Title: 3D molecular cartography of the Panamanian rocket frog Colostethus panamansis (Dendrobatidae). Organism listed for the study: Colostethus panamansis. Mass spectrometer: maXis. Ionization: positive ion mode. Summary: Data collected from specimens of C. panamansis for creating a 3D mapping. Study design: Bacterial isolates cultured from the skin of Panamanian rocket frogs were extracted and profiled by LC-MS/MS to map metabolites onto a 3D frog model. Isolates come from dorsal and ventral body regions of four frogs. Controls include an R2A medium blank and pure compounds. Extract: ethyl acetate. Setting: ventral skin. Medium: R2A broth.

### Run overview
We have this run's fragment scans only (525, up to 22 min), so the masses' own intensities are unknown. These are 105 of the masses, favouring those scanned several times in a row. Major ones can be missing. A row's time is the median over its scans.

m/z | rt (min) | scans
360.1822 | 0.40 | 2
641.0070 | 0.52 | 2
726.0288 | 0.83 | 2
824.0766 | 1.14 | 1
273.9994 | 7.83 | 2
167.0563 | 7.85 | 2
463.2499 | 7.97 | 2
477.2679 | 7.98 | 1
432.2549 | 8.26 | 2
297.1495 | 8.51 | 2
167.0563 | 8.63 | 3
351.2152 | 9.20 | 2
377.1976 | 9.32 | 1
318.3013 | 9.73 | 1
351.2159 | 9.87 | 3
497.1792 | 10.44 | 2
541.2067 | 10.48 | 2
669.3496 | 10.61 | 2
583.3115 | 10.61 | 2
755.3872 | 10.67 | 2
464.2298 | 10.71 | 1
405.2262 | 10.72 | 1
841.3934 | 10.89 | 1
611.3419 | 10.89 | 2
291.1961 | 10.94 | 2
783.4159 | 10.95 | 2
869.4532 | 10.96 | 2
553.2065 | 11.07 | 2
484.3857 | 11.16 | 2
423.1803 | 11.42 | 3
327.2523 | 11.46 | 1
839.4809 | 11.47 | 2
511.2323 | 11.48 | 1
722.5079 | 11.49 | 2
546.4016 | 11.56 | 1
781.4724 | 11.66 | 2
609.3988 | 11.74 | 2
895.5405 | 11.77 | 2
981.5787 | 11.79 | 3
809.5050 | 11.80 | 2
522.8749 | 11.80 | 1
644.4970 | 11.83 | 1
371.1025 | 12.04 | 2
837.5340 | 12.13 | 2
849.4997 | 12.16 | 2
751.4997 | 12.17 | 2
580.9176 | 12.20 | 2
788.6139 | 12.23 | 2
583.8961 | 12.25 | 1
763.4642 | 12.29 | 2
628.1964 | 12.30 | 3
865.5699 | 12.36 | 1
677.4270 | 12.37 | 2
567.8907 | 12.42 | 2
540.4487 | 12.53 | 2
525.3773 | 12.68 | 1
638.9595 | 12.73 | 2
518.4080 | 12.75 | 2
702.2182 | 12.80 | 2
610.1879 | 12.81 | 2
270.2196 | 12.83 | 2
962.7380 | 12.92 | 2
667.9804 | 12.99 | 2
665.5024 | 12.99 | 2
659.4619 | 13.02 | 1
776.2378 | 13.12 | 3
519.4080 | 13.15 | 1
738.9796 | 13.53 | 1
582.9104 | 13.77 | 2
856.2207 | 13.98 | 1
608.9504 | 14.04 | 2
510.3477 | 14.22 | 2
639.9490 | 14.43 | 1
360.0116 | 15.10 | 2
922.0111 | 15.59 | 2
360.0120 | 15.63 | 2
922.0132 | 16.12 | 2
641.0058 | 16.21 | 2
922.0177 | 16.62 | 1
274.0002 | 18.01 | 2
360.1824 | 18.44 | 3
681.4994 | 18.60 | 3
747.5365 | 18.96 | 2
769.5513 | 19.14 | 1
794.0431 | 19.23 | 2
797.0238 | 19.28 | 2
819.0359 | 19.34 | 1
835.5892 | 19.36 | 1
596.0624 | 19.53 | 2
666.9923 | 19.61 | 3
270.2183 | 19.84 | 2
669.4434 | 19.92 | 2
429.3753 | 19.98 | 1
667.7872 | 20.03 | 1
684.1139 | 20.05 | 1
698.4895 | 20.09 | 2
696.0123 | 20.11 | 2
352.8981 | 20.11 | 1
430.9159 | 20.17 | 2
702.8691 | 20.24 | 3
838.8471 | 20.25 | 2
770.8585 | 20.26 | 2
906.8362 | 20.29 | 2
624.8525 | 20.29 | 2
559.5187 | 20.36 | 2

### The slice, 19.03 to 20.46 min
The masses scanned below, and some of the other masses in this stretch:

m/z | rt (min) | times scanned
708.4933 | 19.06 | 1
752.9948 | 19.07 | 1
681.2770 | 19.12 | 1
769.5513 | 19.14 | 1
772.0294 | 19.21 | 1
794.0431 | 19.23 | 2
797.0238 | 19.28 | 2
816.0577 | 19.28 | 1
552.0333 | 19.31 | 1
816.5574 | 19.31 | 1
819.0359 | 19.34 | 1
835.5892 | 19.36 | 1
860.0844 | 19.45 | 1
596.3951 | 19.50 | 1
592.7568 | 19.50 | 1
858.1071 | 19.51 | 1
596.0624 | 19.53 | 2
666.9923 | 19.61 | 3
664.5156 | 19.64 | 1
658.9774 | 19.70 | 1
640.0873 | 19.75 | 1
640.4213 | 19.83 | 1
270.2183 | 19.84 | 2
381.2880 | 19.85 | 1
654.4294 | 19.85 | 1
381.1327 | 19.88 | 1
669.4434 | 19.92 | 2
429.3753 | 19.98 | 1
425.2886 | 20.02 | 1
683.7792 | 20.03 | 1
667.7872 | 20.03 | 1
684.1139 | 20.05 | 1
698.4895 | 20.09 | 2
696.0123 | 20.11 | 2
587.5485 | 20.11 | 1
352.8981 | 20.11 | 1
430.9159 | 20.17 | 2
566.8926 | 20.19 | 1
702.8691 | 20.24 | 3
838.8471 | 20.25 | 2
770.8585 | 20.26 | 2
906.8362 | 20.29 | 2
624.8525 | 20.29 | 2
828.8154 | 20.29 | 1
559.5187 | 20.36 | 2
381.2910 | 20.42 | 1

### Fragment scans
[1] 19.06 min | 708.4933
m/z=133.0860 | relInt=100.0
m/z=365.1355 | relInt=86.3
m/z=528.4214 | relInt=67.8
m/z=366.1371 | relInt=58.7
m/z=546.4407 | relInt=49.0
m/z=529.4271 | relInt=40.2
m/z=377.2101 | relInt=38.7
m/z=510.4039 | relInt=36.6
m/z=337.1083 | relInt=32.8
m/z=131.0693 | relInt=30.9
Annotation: Precursor loses C6H10O5 to 546.4407. Formula: undetermined. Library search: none.

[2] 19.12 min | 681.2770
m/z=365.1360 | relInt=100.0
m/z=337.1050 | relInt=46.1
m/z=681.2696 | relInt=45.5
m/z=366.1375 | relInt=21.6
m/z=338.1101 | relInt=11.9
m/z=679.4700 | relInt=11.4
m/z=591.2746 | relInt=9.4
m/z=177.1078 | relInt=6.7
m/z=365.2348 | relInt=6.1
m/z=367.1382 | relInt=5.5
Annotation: Formula: undetermined. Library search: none.

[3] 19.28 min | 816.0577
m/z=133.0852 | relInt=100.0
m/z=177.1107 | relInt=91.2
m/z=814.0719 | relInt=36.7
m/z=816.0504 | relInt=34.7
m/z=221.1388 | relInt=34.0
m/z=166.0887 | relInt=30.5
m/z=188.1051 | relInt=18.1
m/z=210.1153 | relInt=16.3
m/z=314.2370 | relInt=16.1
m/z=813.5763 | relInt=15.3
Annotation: Formula: undetermined. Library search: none.

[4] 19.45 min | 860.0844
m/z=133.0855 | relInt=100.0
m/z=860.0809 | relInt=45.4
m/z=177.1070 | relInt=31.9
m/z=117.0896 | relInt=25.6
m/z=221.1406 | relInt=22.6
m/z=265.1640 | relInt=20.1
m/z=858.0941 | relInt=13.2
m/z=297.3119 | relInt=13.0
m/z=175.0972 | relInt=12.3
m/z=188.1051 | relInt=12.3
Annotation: Formula: undetermined. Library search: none.

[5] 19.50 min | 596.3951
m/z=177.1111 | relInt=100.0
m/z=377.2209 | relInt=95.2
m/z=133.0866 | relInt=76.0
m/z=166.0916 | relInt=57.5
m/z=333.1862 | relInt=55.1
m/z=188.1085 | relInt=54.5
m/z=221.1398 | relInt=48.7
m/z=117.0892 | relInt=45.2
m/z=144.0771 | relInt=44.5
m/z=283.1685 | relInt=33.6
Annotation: Tentative formulas, best first: C29H59NO9P+, score 0.21. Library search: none.

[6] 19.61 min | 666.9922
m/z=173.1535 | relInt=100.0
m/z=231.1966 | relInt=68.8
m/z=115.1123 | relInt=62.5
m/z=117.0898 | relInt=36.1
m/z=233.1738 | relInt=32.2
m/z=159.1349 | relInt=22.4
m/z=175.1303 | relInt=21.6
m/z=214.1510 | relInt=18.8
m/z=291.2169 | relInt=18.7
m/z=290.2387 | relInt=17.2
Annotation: Formula: undetermined. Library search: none.

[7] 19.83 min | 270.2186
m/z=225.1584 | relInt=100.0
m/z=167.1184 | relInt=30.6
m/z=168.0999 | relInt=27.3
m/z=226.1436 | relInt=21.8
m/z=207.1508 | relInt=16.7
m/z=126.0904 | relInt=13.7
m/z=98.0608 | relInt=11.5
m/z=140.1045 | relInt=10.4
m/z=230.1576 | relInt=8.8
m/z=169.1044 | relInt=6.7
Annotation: Best ion formula, uncertain: C14H28N3O2+.
Peak assignments: 98.0608: C5H8NO+ loss of C9H20N2O | 126.0904: C7H12NO+ loss of C7H16N2O | 167.1184: C9H15N2O+ loss of C5H13NO | 207.1508: C12H19N2O+ | 225.1584: C12H21N2O2+ loss of C2H7N

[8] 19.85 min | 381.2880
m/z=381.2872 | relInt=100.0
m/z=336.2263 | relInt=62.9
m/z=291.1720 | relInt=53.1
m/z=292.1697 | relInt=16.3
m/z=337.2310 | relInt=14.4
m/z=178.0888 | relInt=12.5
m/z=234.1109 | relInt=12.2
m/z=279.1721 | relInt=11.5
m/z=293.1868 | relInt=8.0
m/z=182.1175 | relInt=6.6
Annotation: Best ion formula, uncertain: C20H37N4O3+. A better scan would help confirm this.

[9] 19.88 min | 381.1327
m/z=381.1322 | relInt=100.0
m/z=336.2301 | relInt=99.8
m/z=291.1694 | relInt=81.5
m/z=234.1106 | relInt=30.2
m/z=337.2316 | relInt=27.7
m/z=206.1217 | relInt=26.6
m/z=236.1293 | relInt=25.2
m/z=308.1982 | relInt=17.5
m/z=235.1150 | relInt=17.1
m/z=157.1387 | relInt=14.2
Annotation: Best ion formula, uncertain: C17H21N2O8+. This spectrum alone may not be enough to confirm it.

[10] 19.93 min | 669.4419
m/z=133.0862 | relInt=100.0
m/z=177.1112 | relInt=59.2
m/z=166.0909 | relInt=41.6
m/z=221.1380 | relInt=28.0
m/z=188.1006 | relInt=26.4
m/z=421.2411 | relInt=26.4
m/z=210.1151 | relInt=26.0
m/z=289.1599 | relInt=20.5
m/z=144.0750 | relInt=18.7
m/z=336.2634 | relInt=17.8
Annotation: Best ion formula, uncertain: C35H67NaO8P+. This ion alone may not settle the call.

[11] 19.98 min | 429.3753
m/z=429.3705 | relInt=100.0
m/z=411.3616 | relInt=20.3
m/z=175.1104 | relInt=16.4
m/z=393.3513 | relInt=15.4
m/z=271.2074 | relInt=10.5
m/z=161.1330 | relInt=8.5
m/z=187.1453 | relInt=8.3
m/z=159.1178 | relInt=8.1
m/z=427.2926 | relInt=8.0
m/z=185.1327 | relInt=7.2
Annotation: Best ion formula, uncertain: C29H49O2+.
Peak assignments: 159.1178: C12H15+ | 161.1330: C12H17+ | 175.1104: C12H15O+ | 185.1327: C14H17+ | 271.2074: C19H27O+ loss of C10H22O | 393.3513: C29H45+ loss of 2 H2O | 411.3616: C29H47O+ loss of H2O | 429.3705: precursor

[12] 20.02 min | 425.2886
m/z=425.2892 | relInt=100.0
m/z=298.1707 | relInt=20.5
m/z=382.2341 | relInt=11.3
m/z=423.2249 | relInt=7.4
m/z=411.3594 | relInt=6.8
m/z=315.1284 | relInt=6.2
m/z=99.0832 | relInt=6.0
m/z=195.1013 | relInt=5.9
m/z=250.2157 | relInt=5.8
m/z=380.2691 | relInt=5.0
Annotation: Precursor loses CH3NO to 380.2691. Formula: undetermined. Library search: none.

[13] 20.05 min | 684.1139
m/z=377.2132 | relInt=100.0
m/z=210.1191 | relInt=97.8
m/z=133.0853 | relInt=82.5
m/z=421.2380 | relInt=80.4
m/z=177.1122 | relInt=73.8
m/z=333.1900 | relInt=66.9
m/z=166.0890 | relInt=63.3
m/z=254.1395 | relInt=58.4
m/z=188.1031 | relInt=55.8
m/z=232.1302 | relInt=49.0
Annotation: Formula: undetermined. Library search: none.

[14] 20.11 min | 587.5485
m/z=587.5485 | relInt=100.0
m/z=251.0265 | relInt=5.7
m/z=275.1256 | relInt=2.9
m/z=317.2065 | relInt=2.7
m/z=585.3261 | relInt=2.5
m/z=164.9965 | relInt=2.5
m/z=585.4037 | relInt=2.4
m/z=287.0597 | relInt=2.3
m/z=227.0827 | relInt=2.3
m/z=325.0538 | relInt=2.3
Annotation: Ion formula C36H72N2NaO2+; adduct and structure open. This ion alone may not settle the call.

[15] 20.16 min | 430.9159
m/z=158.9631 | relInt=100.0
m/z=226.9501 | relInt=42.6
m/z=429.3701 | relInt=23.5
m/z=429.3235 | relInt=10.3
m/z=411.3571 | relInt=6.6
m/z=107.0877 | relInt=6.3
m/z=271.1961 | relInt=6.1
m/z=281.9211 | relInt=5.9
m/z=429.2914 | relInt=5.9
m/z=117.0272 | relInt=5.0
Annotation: Reads as salt cluster ion. A better scan would help confirm this.

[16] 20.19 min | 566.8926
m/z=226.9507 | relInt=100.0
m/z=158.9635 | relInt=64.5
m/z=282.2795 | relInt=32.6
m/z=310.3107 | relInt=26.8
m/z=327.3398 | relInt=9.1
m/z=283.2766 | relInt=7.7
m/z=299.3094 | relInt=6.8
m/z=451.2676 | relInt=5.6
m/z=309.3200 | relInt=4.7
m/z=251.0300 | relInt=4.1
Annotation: Reads as salt cluster ion.

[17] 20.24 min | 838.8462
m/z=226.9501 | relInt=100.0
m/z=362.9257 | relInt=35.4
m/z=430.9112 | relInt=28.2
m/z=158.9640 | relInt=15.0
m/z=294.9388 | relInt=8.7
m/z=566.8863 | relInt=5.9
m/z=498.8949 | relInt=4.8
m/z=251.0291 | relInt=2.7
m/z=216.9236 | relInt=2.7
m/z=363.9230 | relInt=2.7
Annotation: Probably not a sample metabolite as such: salt cluster ion, C12H8O20F6Na11+.

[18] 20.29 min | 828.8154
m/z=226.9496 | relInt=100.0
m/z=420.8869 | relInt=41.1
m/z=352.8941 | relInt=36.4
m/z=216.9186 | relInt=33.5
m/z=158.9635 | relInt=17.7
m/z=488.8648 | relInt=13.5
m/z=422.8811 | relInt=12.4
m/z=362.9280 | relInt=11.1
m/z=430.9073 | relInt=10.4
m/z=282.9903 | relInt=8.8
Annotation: Probably not a sample metabolite as such: salt cluster ion, C11H11O22ClNa13+.

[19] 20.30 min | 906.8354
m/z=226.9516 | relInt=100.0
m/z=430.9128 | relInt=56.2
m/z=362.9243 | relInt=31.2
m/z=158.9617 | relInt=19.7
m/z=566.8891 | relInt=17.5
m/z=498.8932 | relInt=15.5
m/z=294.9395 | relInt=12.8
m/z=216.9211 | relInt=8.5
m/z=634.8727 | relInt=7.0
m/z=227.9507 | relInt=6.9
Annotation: Probably not a sample metabolite as such: salt cluster ion, C13H13O26Na14+. A better scan would help confirm this.

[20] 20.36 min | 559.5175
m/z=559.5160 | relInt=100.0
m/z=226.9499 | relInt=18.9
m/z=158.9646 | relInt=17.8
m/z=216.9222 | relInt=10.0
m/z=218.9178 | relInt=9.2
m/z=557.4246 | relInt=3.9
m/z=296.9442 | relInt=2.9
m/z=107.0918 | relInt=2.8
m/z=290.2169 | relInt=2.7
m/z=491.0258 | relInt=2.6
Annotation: Reads as inorganic or metal-containing ion. A better scan would help confirm this.

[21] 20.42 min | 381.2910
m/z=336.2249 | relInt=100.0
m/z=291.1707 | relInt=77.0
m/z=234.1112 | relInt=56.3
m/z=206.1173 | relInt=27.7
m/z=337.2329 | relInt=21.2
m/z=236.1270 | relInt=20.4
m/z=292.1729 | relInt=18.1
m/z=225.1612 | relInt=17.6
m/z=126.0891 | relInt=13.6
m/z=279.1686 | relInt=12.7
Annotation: Best ion formula, uncertain: C20H37N4O3+. A better scan would help confirm this.
Peak assignments: 206.1173: C12H16NO2+ loss of C8H21N3O | 236.1270: C13H18NO3+ loss of C7H19N3 | 279.1686: C15H23N2O3+ loss of C5H14N2 | 336.2249: C18H30N3O3+ loss of C2H7N

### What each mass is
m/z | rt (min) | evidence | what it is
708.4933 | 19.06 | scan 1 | no label
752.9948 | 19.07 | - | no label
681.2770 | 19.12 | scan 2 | no label
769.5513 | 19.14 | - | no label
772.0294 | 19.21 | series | probably an ethoxylated polymer, one of a series 44.026 Da apart in neutral mass
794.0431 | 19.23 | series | probably an ethoxylated polymer, one of a series 44.026 Da apart in neutral mass
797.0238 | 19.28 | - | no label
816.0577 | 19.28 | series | probably an ethoxylated polymer, one of a series 44.026 Da apart in neutral mass
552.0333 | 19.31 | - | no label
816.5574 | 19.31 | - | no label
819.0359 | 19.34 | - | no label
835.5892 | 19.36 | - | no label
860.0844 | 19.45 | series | probably an ethoxylated polymer, one of a series 44.026 Da apart in neutral mass
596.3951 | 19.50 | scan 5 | no label
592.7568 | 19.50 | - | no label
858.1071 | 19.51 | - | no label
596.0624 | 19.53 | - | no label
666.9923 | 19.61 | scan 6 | no label
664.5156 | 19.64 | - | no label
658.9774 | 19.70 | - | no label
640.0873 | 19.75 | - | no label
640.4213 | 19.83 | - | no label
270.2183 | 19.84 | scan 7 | tentatively C14H28N3O2+
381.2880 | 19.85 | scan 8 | tentatively C20H37N4O3+
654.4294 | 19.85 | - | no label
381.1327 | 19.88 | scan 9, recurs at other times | tentatively C17H21N2O8+ (perhaps background, or a peak's tail)
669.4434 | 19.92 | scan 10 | tentatively C35H67NaO8P+
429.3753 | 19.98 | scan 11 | tentatively C29H49O2+
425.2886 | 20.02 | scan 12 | no label
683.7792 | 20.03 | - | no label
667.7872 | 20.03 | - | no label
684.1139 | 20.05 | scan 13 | no label
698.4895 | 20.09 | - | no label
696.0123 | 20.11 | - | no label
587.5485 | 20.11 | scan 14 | probably C36H72N2NaO2+
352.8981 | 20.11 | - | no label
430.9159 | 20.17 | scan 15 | probably a salt cluster ion
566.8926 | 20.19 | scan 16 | probably a salt cluster ion
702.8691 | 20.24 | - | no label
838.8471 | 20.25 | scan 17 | probably a salt cluster ion
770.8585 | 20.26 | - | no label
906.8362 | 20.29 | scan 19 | probably a salt cluster ion
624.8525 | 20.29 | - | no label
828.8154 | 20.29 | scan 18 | probably a salt cluster ion
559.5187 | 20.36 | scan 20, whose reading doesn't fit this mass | no label
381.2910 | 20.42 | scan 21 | tentatively C20H37N4O3+